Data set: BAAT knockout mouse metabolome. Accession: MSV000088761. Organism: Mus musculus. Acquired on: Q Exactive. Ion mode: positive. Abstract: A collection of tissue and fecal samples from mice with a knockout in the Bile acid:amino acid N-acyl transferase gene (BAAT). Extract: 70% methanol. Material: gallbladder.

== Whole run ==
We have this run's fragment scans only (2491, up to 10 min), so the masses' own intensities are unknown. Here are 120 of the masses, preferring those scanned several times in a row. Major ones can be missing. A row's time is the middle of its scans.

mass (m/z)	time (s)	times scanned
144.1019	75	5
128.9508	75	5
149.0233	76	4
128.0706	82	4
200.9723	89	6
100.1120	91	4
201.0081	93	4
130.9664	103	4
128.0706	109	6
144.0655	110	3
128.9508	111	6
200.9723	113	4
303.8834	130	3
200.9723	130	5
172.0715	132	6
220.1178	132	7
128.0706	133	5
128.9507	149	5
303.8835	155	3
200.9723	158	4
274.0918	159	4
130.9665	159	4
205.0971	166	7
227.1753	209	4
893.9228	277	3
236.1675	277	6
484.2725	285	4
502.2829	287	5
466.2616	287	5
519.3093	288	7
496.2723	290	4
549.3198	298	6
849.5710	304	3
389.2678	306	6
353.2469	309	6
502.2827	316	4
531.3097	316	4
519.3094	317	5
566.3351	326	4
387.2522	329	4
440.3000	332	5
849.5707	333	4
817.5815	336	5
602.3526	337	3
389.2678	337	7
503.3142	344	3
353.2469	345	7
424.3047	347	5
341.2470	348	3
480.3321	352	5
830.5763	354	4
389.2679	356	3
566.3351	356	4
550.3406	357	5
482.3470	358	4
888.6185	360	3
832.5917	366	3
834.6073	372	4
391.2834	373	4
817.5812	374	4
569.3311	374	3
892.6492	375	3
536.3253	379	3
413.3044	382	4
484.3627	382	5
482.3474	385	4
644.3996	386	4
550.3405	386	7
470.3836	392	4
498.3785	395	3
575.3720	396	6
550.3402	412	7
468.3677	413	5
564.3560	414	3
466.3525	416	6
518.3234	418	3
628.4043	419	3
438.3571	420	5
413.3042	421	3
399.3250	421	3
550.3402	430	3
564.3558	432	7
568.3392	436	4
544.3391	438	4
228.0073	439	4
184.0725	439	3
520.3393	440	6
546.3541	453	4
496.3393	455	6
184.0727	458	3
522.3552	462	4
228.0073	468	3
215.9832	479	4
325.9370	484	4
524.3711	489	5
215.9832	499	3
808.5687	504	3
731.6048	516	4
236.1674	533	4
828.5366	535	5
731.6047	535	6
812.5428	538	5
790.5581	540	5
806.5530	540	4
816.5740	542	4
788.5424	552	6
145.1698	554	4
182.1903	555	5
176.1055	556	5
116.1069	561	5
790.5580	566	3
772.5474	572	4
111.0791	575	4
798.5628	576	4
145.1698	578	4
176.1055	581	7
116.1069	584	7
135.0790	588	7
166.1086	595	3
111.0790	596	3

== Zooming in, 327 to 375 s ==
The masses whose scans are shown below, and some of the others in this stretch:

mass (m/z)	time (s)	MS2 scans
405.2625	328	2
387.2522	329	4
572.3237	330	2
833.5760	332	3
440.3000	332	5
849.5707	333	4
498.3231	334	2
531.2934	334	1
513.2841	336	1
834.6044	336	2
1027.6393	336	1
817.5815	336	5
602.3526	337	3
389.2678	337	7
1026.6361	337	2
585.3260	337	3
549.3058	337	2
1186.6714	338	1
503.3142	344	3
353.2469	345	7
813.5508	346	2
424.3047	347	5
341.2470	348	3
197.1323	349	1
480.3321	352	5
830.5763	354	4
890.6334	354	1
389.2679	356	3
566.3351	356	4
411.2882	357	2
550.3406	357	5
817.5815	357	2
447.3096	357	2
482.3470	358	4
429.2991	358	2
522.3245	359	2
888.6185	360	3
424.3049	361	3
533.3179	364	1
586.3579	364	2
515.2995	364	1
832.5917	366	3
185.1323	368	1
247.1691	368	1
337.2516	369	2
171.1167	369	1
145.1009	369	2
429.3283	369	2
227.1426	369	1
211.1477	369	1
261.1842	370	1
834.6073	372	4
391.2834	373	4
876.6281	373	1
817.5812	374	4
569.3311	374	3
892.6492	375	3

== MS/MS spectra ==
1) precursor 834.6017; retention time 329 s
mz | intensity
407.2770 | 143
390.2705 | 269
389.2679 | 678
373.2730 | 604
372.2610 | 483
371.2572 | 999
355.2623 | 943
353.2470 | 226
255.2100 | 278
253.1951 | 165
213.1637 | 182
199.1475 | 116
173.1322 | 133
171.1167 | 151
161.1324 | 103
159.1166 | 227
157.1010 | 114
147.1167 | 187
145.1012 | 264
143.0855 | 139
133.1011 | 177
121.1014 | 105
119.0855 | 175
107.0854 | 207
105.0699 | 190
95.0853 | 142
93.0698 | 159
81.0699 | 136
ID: Small ions: 173.1322 C13H17+, 171.1167 C13H15+, 161.1324 C12H17+, 159.1166 C12H15+, 157.1010 C12H13+, 147.1167 C11H15+, 145.1012 C11H13+, 143.0855 C11H11+, 133.1011 C10H13+, 121.1014 C9H13+, 119.0855 C9H11+, 107.0854 C8H11+, 105.0699 C8H9+, 95.0853 C7H11+, 93.0698 C7H9+, 81.0699 C6H9+.

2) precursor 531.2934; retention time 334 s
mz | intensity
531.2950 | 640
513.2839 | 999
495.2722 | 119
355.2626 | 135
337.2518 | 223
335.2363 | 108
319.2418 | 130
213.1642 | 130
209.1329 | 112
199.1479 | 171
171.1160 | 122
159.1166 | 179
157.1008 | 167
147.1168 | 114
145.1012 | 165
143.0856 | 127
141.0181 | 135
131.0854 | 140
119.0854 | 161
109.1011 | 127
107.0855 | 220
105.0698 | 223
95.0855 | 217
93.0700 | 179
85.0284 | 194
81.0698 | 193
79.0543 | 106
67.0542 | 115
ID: C30H43O8+; most likely C30H46O10 as [M+H-2H2O]+. No structure assigned. Estimated probability 0.82. Class: Steroids and steroid derivatives.
Peaks:
67.0542 C5H7+
79.0543 C6H7+
81.0698 C6H9+
85.0284 C4H5O2+
93.0700 C7H9+
95.0855 C7H11+
105.0698 C8H9+
107.0855 C8H11+
109.1011 C8H13+
119.0854 C9H11+
131.0854 C10H11+
141.0181 C6H5O4+
143.0856 C11H11+
145.1012 C11H13+
147.1168 C11H15+
157.1008 C12H13+
159.1166 C12H15+
171.1160 C13H15+
199.1479 C15H19+
209.1329 C16H17+
213.1642 C16H21+
319.2418 C24H31+
335.2363 C24H31O+ loss of C6H12O7
337.2518 C24H33O+ loss of C6H10O7
355.2626 C24H35O2+ loss of C6H8O6
495.2722 C30H39O6+ loss of 2 H2O
513.2839 C30H41O7+ loss of H2O
531.2950 C30H43O8+ precursor

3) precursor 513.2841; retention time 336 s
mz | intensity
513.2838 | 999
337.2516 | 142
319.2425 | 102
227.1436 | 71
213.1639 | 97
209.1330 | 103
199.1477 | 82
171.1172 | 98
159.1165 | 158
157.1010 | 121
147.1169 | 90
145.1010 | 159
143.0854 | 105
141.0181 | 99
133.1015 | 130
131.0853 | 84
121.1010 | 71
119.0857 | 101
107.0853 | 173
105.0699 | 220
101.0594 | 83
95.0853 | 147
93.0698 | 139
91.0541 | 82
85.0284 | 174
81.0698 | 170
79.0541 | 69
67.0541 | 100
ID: Best ion formula, uncertain: C30H41O7+. Estimated probability 0.89.
Peaks:
67.0541 C5H7+
79.0541 C6H7+
81.0698 C6H9+
85.0284 C4H5O2+
91.0541 C7H7+
93.0698 C7H9+
95.0853 C7H11+
101.0594 C5H9O2+
105.0699 C8H9+
107.0853 C8H11+
119.0857 C9H11+
121.1010 C9H13+
131.0853 C10H11+
133.1015 C10H13+
141.0181 C6H5O4+
143.0854 C11H11+
145.1010 C11H13+
147.1169 C11H15+
157.1010 C12H13+
159.1165 C12H15+
171.1172 C13H15+
199.1477 C15H19+
209.1330 C16H17+
213.1639 C16H21+
227.1436 C16H19O+
319.2425 C24H31+ loss of C6H10O7
337.2516 C24H33O+ loss of C6H8O6
513.2838 C30H41O7+ precursor

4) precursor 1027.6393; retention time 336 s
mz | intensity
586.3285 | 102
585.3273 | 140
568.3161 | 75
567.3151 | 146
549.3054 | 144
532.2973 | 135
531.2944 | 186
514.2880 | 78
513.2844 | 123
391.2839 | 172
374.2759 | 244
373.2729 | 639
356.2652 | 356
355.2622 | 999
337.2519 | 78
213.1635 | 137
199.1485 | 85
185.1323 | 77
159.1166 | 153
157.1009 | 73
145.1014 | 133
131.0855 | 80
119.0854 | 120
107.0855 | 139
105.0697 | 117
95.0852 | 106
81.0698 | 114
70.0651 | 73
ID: Small ions: 159.1166 C12H15+, 157.1009 C12H13+, 145.1014 C11H13+, 131.0855 C10H11+, 119.0854 C9H11+, 107.0855 C8H11+, 105.0697 C8H9+, 95.0852 C7H11+, 81.0698 C6H9+, 70.0651 C4H8N+.

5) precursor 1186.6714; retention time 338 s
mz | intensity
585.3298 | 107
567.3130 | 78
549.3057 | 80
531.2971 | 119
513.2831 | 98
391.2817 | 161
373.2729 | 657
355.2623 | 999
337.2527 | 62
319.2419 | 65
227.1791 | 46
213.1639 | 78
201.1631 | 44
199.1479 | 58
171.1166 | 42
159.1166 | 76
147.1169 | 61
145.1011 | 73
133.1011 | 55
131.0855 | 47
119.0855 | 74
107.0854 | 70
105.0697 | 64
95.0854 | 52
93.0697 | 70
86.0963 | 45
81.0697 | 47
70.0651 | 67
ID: [2M+NH4]+ of C30H48O11; a weak lead is hyocholoyl-24-O-(beta-glucuronate), CC(CCC(=O)OC1OC(C(=O)O)C(O)C(O)C1O)C1CCC2C3C(O)C(O)C4CC(O)CCC4(C)C3CCC12C or something close to it. Estimated probability 0.50. Class: Steroids and steroid derivatives. Another ion of the same compound would help confirm this.
Peaks:
70.0651 C4H8N+
81.0697 C6H9+
86.0963 C5H12N+
93.0697 C7H9+
95.0854 C7H11+
105.0697 C8H9+
107.0854 C8H11+
119.0855 C9H11+
131.0855 C10H11+
133.1011 C10H13+
145.1011 C11H13+
147.1169 C11H15+
159.1166 C12H15+
171.1166 C13H15+
199.1479 C15H19+
201.1631 C15H21+
213.1639 C16H21+
227.1791 C17H23+
319.2419 C24H31+
337.2527 C24H33O+
355.2623 C24H35O2+
373.2729 C24H37O3+
513.2831 C30H41O7+

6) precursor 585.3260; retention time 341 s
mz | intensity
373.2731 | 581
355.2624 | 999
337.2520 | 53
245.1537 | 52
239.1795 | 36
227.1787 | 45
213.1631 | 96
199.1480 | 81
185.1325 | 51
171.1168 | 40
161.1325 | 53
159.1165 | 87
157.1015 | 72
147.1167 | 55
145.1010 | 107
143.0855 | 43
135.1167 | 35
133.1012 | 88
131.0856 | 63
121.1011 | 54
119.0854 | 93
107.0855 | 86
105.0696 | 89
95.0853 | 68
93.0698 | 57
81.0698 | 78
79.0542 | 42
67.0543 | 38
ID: Elutes with scan 5, and together they fit one molecule, C30H48O11, as [2M+NH4]+ there and [M+H]+ here. Going by this scan only: Likely Cholic acid glucuronide, CC(CCC(=O)O)C1CCC2C3C(O)CC4CC(OC5OC(C(=O)O)C(O)C(O)C5O)CCC4(C)C3CC(O)C12C or a close isomer (C30H48O11, [M+H]+). Estimated probability 0.87. Class: Steroids and steroid derivatives.
Peaks:
79.0542 C6H7+
81.0698 C6H9+
93.0698 C7H9+
95.0853 C7H11+
105.0696 C8H9+
107.0855 C8H11+
119.0854 C9H11+
121.1011 C9H13+
131.0856 C10H11+
133.1012 C10H13+
143.0855 C11H11+
145.1010 C11H13+
147.1167 C11H15+
157.1015 C12H13+
159.1165 C12H15+
161.1325 C12H17+
171.1168 C13H15+
185.1325 C14H17+
199.1480 C15H19+
213.1631 C16H21+
227.1787 C17H23+
245.1537 C16H21O2+
355.2624 C24H35O2+
373.2731 C24H37O3+

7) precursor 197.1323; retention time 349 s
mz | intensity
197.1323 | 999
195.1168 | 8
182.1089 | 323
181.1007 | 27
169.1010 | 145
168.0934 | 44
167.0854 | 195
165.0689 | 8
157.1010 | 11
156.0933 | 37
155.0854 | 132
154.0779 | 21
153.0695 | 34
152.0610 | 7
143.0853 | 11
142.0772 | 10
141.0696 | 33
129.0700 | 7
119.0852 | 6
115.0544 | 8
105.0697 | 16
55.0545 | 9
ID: Composition C15H17+; not identified further. Estimated probability 1.00.
Peaks:
105.0697 C8H9+ loss of C7H8
141.0696 C11H9+ loss of C4H8
153.0695 C12H9+ loss of C3H8
155.0854 C12H11+ loss of C3H6
156.0933 C12H12+•
167.0854 C13H11+ loss of C2H6
168.0934 C13H12+•
169.1010 C13H13+ loss of C2H4
181.1007 C14H13+ loss of CH4
182.1089 C14H14+•
197.1323 C15H17+ precursor

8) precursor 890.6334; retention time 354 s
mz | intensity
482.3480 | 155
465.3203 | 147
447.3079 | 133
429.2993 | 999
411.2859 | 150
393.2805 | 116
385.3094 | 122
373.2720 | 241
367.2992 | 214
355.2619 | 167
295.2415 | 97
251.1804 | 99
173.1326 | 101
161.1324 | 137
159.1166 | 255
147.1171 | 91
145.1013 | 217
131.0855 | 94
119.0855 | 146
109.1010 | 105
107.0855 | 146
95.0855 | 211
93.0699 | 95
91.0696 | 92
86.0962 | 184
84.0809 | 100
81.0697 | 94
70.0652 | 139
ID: Small ions: 173.1326 C13H17+, 161.1324 C12H17+, 159.1166 C12H15+, 147.1171 C11H15+, 145.1013 C11H13+, 131.0855 C10H11+, 119.0855 C9H11+, 109.1010 C8H13+, 107.0855 C8H11+, 95.0855 C7H11+, 93.0699 C7H9+, 86.0962 C5H12N+, 84.0809 C5H10N+, 81.0697 C6H9+, 70.0652 C4H8N+. Often a marker: 86.0962 (leucine or isoleucine immonium); isomers are possible.

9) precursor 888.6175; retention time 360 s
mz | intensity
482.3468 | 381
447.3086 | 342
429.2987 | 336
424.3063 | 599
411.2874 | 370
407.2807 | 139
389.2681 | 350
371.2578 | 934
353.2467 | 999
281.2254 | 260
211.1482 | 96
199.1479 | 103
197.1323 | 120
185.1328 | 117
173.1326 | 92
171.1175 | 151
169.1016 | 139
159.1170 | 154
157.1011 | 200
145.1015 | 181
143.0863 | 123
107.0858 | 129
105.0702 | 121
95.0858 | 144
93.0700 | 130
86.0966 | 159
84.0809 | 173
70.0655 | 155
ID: Small ions: 173.1326 C13H17+, 169.1016 C13H13+, 159.1170 C12H15+, 157.1011 C12H13+, 145.1015 C11H13+, 107.0858 C8H11+, 105.0702 C8H9+, 95.0858 C7H11+, 93.0700 C7H9+, 86.0966 C5H12N+, 84.0809 C5H10N+, 70.0655 C4H8N+. Often a marker: 86.0966 (leucine or isoleucine immonium), 84.0809 (lysine or pipecolate immonium), 70.0655 (proline immonium); isomers are possible.

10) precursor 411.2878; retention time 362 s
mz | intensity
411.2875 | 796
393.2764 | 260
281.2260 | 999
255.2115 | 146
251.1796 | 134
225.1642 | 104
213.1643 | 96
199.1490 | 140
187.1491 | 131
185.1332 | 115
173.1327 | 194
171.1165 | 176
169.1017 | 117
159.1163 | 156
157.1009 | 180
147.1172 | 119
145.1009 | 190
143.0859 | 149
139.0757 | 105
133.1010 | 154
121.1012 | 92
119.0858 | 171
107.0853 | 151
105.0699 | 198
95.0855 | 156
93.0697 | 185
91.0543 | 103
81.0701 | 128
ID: Best ion formula, uncertain: C27H39O3+. Possibly formed in the source. Estimated probability 0.54.
Peaks:
81.0701 C6H9+
91.0543 C7H7+
93.0697 C7H9+
95.0855 C7H11+
105.0699 C8H9+
107.0853 C8H11+
119.0858 C9H11+
121.1012 C9H13+
133.1010 C10H13+
139.0757 C8H11O2+
143.0859 C11H11+
145.1009 C11H13+
147.1172 C11H15+
157.1009 C12H13+
159.1163 C12H15+
169.1017 C13H13+
171.1165 C13H15+
173.1327 C13H17+
185.1332 C14H17+
213.1643 C16H21+ loss of C11H18O3
225.1642 C17H21+ loss of C10H18O3
251.1796 C19H23+ loss of C8H16O3
255.2115 C19H27+ loss of C8H12O3
281.2260 C21H29+ loss of C6H10O3
411.2875 C27H39O3+ precursor

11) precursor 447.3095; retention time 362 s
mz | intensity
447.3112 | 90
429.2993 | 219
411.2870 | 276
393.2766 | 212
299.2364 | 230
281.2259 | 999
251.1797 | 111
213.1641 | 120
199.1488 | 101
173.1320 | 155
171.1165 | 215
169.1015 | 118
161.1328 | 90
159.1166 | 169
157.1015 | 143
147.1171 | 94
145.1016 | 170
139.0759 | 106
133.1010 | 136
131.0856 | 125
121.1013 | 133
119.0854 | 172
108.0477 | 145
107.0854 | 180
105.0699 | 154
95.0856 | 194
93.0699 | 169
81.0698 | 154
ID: Composition C27H43O5+; not identified further. Estimated probability 0.99. Class: Steroids and steroid derivatives. Possibly formed in the source.
Peaks:
81.0698 C6H9+
93.0699 C7H9+
95.0856 C7H11+
105.0699 C8H9+
107.0854 C8H11+
119.0854 C9H11+
121.1013 C9H13+
131.0856 C10H11+
133.1010 C10H13+
139.0759 C8H11O2+
145.1016 C11H13+
147.1171 C11H15+
157.1015 C12H13+
159.1166 C12H15+
161.1328 C12H17+
169.1015 C13H13+
171.1165 C13H15+
173.1320 C13H17+
199.1488 C15H19+
213.1641 C16H21+
281.2259 C21H29+ loss of C6H14O5
299.2364 C21H31O+ loss of C6H12O4
429.2993 C27H41O4+ loss of H2O
447.3112 C27H43O5+ precursor

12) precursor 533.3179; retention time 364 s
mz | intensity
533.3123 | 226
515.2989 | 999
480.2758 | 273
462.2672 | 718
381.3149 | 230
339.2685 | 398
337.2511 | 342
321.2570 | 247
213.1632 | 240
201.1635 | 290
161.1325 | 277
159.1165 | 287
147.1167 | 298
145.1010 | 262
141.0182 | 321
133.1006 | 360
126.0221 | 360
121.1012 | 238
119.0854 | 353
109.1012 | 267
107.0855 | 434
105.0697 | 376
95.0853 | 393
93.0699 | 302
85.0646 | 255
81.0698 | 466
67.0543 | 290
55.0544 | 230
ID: Small ions: 161.1325 C12H17+, 159.1165 C12H15+, 147.1167 C11H15+, 145.1010 C11H13+, 141.0182 C6H5O4+, 133.1006 C10H13+, 121.1012 C9H13+, 119.0854 C9H11+, 109.1012 C8H13+, 107.0855 C8H11+, 105.0697 C8H9+, 95.0853 C7H11+, 93.0699 C7H9+, 85.0646 C5H9O+, 81.0698 C6H9+, 67.0543 C5H7+, 55.0544 C4H7+.

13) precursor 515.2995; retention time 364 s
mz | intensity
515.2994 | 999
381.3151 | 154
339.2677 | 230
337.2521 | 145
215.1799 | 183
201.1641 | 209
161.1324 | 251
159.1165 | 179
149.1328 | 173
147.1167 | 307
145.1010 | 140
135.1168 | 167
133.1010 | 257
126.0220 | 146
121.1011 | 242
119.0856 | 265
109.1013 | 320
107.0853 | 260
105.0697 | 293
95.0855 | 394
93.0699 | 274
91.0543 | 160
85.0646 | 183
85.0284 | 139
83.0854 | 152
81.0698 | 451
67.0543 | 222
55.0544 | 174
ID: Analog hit: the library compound | CC(=O)OCC1(C)C(OC(C)=O)CCC2(C)CC3CCC4C(=CC(=O)C5C(C)(C)C(OC(C)=O)CCC45C)CC3(C)CC21 | [M+H]+ | delta -84.0939 | -C6H12. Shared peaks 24, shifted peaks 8. That gives C30H42O7 ([M+H]+). The link is tentative.
Peaks:
81.0698 C6H9+
83.0854 C6H11+
85.0284 C4H5O2+
91.0543 C7H7+
93.0699 C7H9+
95.0855 C7H11+
105.0697 C8H9+
107.0853 C8H11+
109.1013 C8H13+
119.0856 C9H11+
121.1011 C9H13+
133.1010 C10H13+
135.1168 C10H15+
145.1010 C11H13+
147.1167 C11H15+
149.1328 C11H17+
159.1165 C12H15+
161.1324 C12H17+
201.1641 C15H21+
215.1799 C16H23+
339.2677 C24H35O+ loss of C6H8O6
515.2994 C30H43O7+ precursor

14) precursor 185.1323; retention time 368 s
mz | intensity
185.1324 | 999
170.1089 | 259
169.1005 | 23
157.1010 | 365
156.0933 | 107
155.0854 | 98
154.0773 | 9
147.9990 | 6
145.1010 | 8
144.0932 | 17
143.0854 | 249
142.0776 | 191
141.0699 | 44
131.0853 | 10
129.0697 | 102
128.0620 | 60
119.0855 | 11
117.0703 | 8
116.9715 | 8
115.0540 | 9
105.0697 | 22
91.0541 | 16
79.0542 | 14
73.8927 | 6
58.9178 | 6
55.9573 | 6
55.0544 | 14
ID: Composition C14H17+; not identified further. Estimated probability 1.00.
Peaks:
91.0541 C7H7+ loss of C7H10
105.0697 C8H9+ loss of C6H8
128.0620 C10H8+•
129.0697 C10H9+ loss of C4H8
141.0699 C11H9+ loss of C3H8
142.0776 C11H10+•
143.0854 C11H11+ loss of C3H6
155.0854 C12H11+ loss of C2H6
156.0933 C12H12+•
157.1010 C12H13+ loss of C2H4
169.1005 C13H13+ loss of CH4
170.1089 C13H14+•
185.1324 C14H17+ precursor

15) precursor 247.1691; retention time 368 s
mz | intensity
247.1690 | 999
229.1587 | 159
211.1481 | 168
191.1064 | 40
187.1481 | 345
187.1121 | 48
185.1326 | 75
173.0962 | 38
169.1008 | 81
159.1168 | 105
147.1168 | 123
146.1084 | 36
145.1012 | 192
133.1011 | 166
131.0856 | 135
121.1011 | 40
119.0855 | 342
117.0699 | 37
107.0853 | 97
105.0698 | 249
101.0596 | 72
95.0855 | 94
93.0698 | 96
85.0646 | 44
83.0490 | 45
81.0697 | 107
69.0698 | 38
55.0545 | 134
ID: Composition C16H23O2+; not identified further. Estimated probability 1.00.
Peaks:
55.0545 C4H7+ loss of C12H16O2
69.0698 C5H9+ loss of C11H14O2
81.0697 C6H9+ loss of C10H14O2
83.0490 C5H7O+ loss of C11H16O
85.0646 C5H9O+ loss of C11H14O
93.0698 C7H9+ loss of C9H14O2
95.0855 C7H11+ loss of C9H12O2
101.0596 C5H9O2+ loss of C11H14
105.0698 C8H9+ loss of C8H14O2
107.0853 C8H11+ loss of C8H12O2
117.0699 C9H9+ loss of C7H14O2
119.0855 C9H11+ loss of C7H12O2
121.1011 C9H13+ loss of C7H10O2
131.0856 C10H11+ loss of C6H12O2
133.1011 C10H13+ loss of C6H10O2
145.1012 C11H13+ loss of C5H10O2
146.1084 C11H14+•
147.1168 C11H15+ loss of C5H8O2
159.1168 C12H15+ loss of C4H8O2
169.1008 C13H13+
173.0962 C12H13O+ loss of C4H10O
185.1326 C14H17+ loss of C2H6O2
187.1121 C13H15O+ loss of C3H8O
187.1481 C14H19+ loss of C2H4O2
191.1064 C12H15O2+ loss of C4H8
211.1481 C16H19+ loss of 2 H2O
229.1587 C16H21O+ loss of H2O
247.1690 C16H23O2+ precursor

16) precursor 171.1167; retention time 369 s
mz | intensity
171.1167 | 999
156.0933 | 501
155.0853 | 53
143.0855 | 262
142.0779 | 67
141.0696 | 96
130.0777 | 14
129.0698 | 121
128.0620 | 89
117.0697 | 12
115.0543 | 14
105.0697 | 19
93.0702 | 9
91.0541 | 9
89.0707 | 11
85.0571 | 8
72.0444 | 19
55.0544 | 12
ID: Composition C13H15+; not identified further. Estimated probability 0.98.
Peaks:
128.0620 C10H8+•
129.0698 C10H9+ loss of C3H6
141.0696 C11H9+ loss of C2H6
142.0779 C11H10+•
143.0855 C11H11+ loss of C2H4
155.0853 C12H11+ loss of CH4
156.0933 C12H12+•
171.1167 C13H15+ precursor

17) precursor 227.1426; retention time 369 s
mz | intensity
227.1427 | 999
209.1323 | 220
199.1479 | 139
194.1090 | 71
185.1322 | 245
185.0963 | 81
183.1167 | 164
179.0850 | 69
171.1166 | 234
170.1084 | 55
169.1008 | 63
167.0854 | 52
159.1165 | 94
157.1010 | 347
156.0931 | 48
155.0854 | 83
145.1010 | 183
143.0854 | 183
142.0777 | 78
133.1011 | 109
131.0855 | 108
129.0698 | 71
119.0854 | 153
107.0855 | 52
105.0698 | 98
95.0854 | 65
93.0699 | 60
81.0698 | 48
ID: Composition C16H19O+; not identified further. Estimated probability 0.96.
Peaks:
81.0698 C6H9+ loss of C10H10O
93.0699 C7H9+ loss of C9H10O
95.0854 C7H11+ loss of C9H8O
105.0698 C8H9+ loss of C8H10O
107.0855 C8H11+ loss of C8H8O
119.0854 C9H11+ loss of C7H8O
129.0698 C10H9+ loss of C6H10O
131.0855 C10H11+ loss of C6H8O
133.1011 C10H13+ loss of C6H6O
142.0777 C11H10+•
143.0854 C11H11+ loss of C5H8O
145.1010 C11H13+ loss of C5H6O
155.0854 C12H11+ loss of C4H8O
156.0931 C12H12+•
157.1010 C12H13+ loss of C4H6O
159.1165 C12H15+ loss of C4H4O
167.0854 C13H11+ loss of C3H8O
169.1008 C13H13+ loss of C3H6O
170.1084 C13H14+•
171.1166 C13H15+ loss of C3H4O
179.0850 C14H11+
183.1167 C14H15+ loss of C2H4O
185.0963 C13H13O+ loss of C3H6
185.1322 C14H17+ loss of C2H2O
194.1090 C15H14+•
199.1479 C15H19+ loss of CO
209.1323 C16H17+ loss of H2O
227.1427 C16H19O+ precursor

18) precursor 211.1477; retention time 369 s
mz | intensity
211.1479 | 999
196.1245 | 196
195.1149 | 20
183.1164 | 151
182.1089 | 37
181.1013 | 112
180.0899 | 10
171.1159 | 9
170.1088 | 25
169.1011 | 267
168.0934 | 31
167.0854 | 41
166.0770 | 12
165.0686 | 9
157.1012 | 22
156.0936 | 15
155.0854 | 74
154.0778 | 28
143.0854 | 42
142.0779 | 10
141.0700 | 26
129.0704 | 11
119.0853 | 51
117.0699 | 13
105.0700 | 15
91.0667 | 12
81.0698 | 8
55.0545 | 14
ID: Composition C16H19+; not identified further. Estimated probability 1.00.
Peaks:
55.0545 C4H7+ loss of C12H12
105.0700 C8H9+ loss of C8H10
117.0699 C9H9+ loss of C7H10
119.0853 C9H11+ loss of C7H8
129.0704 C10H9+ loss of C6H10
141.0700 C11H9+ loss of C5H10
143.0854 C11H11+ loss of C5H8
154.0778 C12H10+•
155.0854 C12H11+ loss of C4H8
157.1012 C12H13+ loss of C4H6
167.0854 C13H11+ loss of C3H8
168.0934 C13H12+•
169.1011 C13H13+ loss of C3H6
181.1013 C14H13+ loss of C2H6
182.1089 C14H14+•
183.1164 C14H15+ loss of C2H4
196.1245 C15H16+•
211.1479 C16H19+ precursor

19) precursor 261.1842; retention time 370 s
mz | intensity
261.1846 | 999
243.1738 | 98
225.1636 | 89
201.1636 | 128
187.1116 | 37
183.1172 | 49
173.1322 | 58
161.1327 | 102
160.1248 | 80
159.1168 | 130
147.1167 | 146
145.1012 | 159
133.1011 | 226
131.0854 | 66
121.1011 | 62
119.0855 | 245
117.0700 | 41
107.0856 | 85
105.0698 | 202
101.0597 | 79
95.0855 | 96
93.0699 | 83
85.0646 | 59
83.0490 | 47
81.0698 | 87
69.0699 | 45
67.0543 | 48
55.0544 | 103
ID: Composition C17H25O2+; not identified further. Estimated probability 0.99.
Peaks:
55.0544 C4H7+
67.0543 C5H7+ loss of C12H18O2
69.0699 C5H9+ loss of C12H16O2
81.0698 C6H9+ loss of C11H16O2
83.0490 C5H7O+ loss of C12H18O
85.0646 C5H9O+ loss of C12H16O
93.0699 C7H9+ loss of C10H16O2
95.0855 C7H11+ loss of C10H14O2
101.0597 C5H9O2+ loss of C12H16
105.0698 C8H9+ loss of C9H16O2
107.0856 C8H11+ loss of C9H14O2
117.0700 C9H9+ loss of C8H16O2
119.0855 C9H11+ loss of C8H14O2
121.1011 C9H13+ loss of C8H12O2
131.0854 C10H11+ loss of C7H14O2
133.1011 C10H13+ loss of C7H12O2
145.1012 C11H13+ loss of C6H12O2
147.1167 C11H15+ loss of C6H10O2
159.1168 C12H15+ loss of C5H10O2
160.1248 C12H16+•
161.1327 C12H17+ loss of C5H8O2
173.1322 C13H17+ loss of C4H8O2
183.1172 C14H15+
187.1116 C13H15O+ loss of C4H10O
201.1636 C15H21+ loss of C2H4O2
225.1636 C17H21+ loss of 2 H2O
243.1738 C17H23O+ loss of H2O
261.1846 C17H25O2+ precursor

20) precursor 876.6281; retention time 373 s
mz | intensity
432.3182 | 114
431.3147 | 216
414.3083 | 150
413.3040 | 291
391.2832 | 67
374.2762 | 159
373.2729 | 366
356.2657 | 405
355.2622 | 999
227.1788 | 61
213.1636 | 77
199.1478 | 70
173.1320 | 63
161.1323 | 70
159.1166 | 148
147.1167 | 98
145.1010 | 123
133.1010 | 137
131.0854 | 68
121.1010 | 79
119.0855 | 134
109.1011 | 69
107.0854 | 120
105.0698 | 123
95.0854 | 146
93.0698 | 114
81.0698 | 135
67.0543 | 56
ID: Small ions: 173.1320 C13H17+, 161.1323 C12H17+, 159.1166 C12H15+, 147.1167 C11H15+, 145.1010 C11H13+, 133.1010 C10H13+, 131.0854 C10H11+, 121.1010 C9H13+, 119.0855 C9H11+, 109.1011 C8H13+, 107.0854 C8H11+, 105.0698 C8H9+, 95.0854 C7H11+, 93.0698 C7H9+, 81.0698 C6H9+, 67.0543 C5H7+.

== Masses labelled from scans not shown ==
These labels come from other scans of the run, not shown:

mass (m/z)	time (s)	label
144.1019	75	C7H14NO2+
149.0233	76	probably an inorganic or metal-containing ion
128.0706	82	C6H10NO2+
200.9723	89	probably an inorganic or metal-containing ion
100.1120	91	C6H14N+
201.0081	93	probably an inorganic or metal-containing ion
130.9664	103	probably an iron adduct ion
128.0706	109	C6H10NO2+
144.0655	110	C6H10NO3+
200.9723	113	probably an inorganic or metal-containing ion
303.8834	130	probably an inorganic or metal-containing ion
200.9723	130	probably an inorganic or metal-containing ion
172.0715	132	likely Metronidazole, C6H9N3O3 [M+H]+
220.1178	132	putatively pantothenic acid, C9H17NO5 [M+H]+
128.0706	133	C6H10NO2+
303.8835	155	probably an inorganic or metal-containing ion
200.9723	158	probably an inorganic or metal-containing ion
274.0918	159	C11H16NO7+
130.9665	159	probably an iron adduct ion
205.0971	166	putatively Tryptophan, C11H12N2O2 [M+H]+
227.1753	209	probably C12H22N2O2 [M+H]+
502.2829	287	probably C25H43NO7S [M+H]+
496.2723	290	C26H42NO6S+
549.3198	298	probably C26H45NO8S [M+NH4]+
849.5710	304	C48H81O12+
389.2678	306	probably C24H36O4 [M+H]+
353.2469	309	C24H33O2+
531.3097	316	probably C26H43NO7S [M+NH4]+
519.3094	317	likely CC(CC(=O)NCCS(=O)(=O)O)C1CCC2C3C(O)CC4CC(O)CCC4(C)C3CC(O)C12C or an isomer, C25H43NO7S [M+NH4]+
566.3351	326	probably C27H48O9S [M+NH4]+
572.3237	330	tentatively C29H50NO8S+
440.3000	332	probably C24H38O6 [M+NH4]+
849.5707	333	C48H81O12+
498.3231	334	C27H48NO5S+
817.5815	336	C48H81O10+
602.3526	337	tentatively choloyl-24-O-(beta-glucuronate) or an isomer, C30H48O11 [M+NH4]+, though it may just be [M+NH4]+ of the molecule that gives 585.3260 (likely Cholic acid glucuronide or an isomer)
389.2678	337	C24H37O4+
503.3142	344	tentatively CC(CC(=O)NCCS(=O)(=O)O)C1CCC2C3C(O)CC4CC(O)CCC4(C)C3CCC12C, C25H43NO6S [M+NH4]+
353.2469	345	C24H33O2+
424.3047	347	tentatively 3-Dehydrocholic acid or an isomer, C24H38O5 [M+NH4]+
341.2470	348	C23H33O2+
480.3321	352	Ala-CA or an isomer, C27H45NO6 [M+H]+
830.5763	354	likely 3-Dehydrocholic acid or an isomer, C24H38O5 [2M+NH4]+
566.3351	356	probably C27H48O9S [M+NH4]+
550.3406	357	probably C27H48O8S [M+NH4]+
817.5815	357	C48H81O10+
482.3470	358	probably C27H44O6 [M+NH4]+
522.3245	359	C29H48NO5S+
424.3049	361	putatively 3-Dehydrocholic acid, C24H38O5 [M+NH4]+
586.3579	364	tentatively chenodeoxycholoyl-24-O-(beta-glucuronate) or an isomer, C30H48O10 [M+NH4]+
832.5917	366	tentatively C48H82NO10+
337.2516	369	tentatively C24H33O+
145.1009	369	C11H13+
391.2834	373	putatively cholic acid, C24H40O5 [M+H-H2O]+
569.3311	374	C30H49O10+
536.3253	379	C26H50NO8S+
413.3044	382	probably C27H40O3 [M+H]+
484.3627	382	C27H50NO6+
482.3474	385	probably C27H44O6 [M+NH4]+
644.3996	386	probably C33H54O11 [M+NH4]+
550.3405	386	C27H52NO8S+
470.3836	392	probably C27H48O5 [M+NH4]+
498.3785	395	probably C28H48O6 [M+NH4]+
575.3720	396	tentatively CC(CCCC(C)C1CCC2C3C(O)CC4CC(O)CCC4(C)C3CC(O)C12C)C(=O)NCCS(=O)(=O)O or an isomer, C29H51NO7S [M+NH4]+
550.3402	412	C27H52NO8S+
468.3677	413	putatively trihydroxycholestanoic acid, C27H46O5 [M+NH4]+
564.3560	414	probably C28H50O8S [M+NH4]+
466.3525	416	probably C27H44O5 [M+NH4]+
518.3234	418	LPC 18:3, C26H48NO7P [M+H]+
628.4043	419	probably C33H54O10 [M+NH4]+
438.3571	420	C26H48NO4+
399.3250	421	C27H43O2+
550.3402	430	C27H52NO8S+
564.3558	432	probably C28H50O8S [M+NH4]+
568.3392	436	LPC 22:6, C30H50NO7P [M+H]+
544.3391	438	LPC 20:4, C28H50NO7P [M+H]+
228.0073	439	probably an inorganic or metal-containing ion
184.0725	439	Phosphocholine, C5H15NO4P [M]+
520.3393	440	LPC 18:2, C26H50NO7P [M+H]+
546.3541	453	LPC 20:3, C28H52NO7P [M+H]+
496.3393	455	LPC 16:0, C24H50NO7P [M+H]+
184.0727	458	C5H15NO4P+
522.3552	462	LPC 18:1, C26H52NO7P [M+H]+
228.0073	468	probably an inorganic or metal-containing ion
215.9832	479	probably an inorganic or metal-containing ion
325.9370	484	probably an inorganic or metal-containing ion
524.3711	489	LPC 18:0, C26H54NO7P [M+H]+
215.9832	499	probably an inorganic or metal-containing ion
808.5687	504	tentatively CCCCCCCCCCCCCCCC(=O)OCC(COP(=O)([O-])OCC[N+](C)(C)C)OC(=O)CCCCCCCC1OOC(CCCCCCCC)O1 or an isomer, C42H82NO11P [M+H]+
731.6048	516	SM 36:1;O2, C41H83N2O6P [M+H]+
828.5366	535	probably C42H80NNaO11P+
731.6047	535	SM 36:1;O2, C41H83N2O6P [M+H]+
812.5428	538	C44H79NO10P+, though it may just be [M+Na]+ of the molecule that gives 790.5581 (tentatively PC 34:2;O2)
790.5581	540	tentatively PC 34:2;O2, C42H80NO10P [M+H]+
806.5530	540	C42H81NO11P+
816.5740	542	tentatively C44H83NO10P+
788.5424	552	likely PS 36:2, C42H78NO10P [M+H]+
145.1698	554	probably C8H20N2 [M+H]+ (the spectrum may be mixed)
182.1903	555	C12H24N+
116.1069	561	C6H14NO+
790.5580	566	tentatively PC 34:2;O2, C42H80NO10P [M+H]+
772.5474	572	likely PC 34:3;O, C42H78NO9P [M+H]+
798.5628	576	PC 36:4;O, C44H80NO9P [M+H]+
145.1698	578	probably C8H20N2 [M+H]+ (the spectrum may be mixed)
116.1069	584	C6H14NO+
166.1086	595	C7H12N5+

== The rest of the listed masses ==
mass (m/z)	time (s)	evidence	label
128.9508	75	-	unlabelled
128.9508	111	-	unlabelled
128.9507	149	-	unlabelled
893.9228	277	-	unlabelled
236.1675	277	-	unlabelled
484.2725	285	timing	probably [M+H-H2O]+ of the molecule that gives 502.2829 (C25H43NO7S)
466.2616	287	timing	probably [M+H-2H2O]+ of the molecule that gives 502.2829 (C25H43NO7S)
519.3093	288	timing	probably [M+NH4]+ of the molecule that gives 502.2829 (C25H43NO7S)
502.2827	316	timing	probably [M+H]+ of the molecule that gives 519.3094 (C25H43NO7S)
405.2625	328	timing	probably [M+H-H2O]+ of the molecule that gives 440.3000 (C24H38O6)
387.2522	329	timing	probably [M+H-2H2O]+ of the molecule that gives 440.3000 (C24H38O6)
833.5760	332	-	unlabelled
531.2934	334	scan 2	probably C30H46O10 [M+H-2H2O]+
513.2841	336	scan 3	tentatively C30H41O7+
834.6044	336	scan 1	unlabelled
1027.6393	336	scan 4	unlabelled
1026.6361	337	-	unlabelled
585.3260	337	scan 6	likely Cholic acid glucuronide or an isomer, C30H48O11 [M+H]+
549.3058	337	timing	probably [M+H-2H2O]+ of the molecule that gives 585.3260 (likely Cholic acid glucuronide or an isomer)
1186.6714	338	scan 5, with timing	tentatively hyocholoyl-24-O-(beta-glucuronate) or an isomer, C30H48O11 [2M+NH4]+, though it may just be [2M+NH4]+ of the molecule that gives 585.3260 (likely Cholic acid glucuronide or an isomer)
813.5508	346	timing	probably [2M+H]+ of the molecule that gives 424.3047 (tentatively 3-Dehydrocholic acid or an isomer)
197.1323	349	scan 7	C15H17+
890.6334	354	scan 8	unlabelled
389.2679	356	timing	probably [M+H-H2O]+ of the molecule that gives 830.5763 (likely 3-Dehydrocholic acid or an isomer)
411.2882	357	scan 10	tentatively C27H39O3+
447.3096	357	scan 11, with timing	probably [M+H-H2O]+ of the molecule that gives 482.3470 (C27H44O6)
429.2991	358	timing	probably [M+H-2H2O]+ of the molecule that gives 482.3470 (C27H44O6)
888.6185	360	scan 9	unlabelled
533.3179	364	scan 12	unlabelled
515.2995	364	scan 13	probably C30H42O7 [M+H]+
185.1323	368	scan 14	C14H17+
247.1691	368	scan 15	C16H23O2+
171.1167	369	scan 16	C13H15+
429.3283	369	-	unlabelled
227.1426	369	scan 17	C16H19O+
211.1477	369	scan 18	C16H19+
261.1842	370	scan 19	C17H25O2+
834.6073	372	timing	probably [2M+NH4]+ of the molecule that gives 391.2834 (putatively cholic acid)
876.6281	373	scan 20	unlabelled
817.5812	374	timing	probably [2M+H]+ of the molecule that gives 391.2834 (putatively cholic acid)
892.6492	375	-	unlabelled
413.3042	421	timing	probably [M+H-2H2O]+ of the molecule that gives 466.3525 (C27H44O5)
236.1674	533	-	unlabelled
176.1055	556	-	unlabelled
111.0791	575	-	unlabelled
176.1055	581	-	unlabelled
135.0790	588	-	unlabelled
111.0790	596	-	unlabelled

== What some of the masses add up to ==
- At 287 s, 4 masses probably come from one molecule, C25H43NO7S: 502.2829 [M+H]+, 519.3093 [M+NH4]+, 484.2725 [M+H-H2O]+ and 466.2616 [M+H-2H2O]+.
- At 317 s, 2 masses probably come from one molecule, likely CC(CC(=O)NCCS(=O)(=O)O)C1CCC2C3C(O)CC4CC(O)CCC4(C)C3CC(O)C12C or an isomer (C25H43NO7S): 519.3094 [M+NH4]+ and 502.2827 [M+H]+.
- At 332 s, 3 masses probably come from one molecule, C24H38O6: 440.3000 [M+NH4]+, 405.2625 [M+H-H2O]+ and 387.2522 [M+H-2H2O]+.
- At 337 s, 2 masses probably come from one molecule, likely Cholic acid glucuronide or an isomer (C30H48O11): 585.3260 [M+H]+ and 549.3058 [M+H-2H2O]+.
- At 347 s, 2 masses probably come from one molecule, tentatively 3-Dehydrocholic acid or an isomer (C24H38O5): 424.3047 [M+NH4]+ and 813.5508 [2M+H]+.
- At 354 s, 2 masses probably come from one molecule, likely 3-Dehydrocholic acid or an isomer (C24H38O5): 830.5763 [2M+NH4]+ and 389.2679 [M+H-H2O]+.
- At 358 s, 3 masses probably come from one molecule, C27H44O6: 482.3470 [M+NH4]+, 447.3096 [M+H-H2O]+ and 429.2991 [M+H-2H2O]+.
- At 373 s, 3 masses probably come from one molecule, putatively cholic acid (C24H40O5): 391.2834 [M+H-H2O]+, 817.5812 [2M+H]+ and 834.6073 [2M+NH4]+.
- At 416 s, 2 masses probably come from one molecule, C27H44O5: 466.3525 [M+NH4]+ and 413.3042 [M+H-2H2O]+.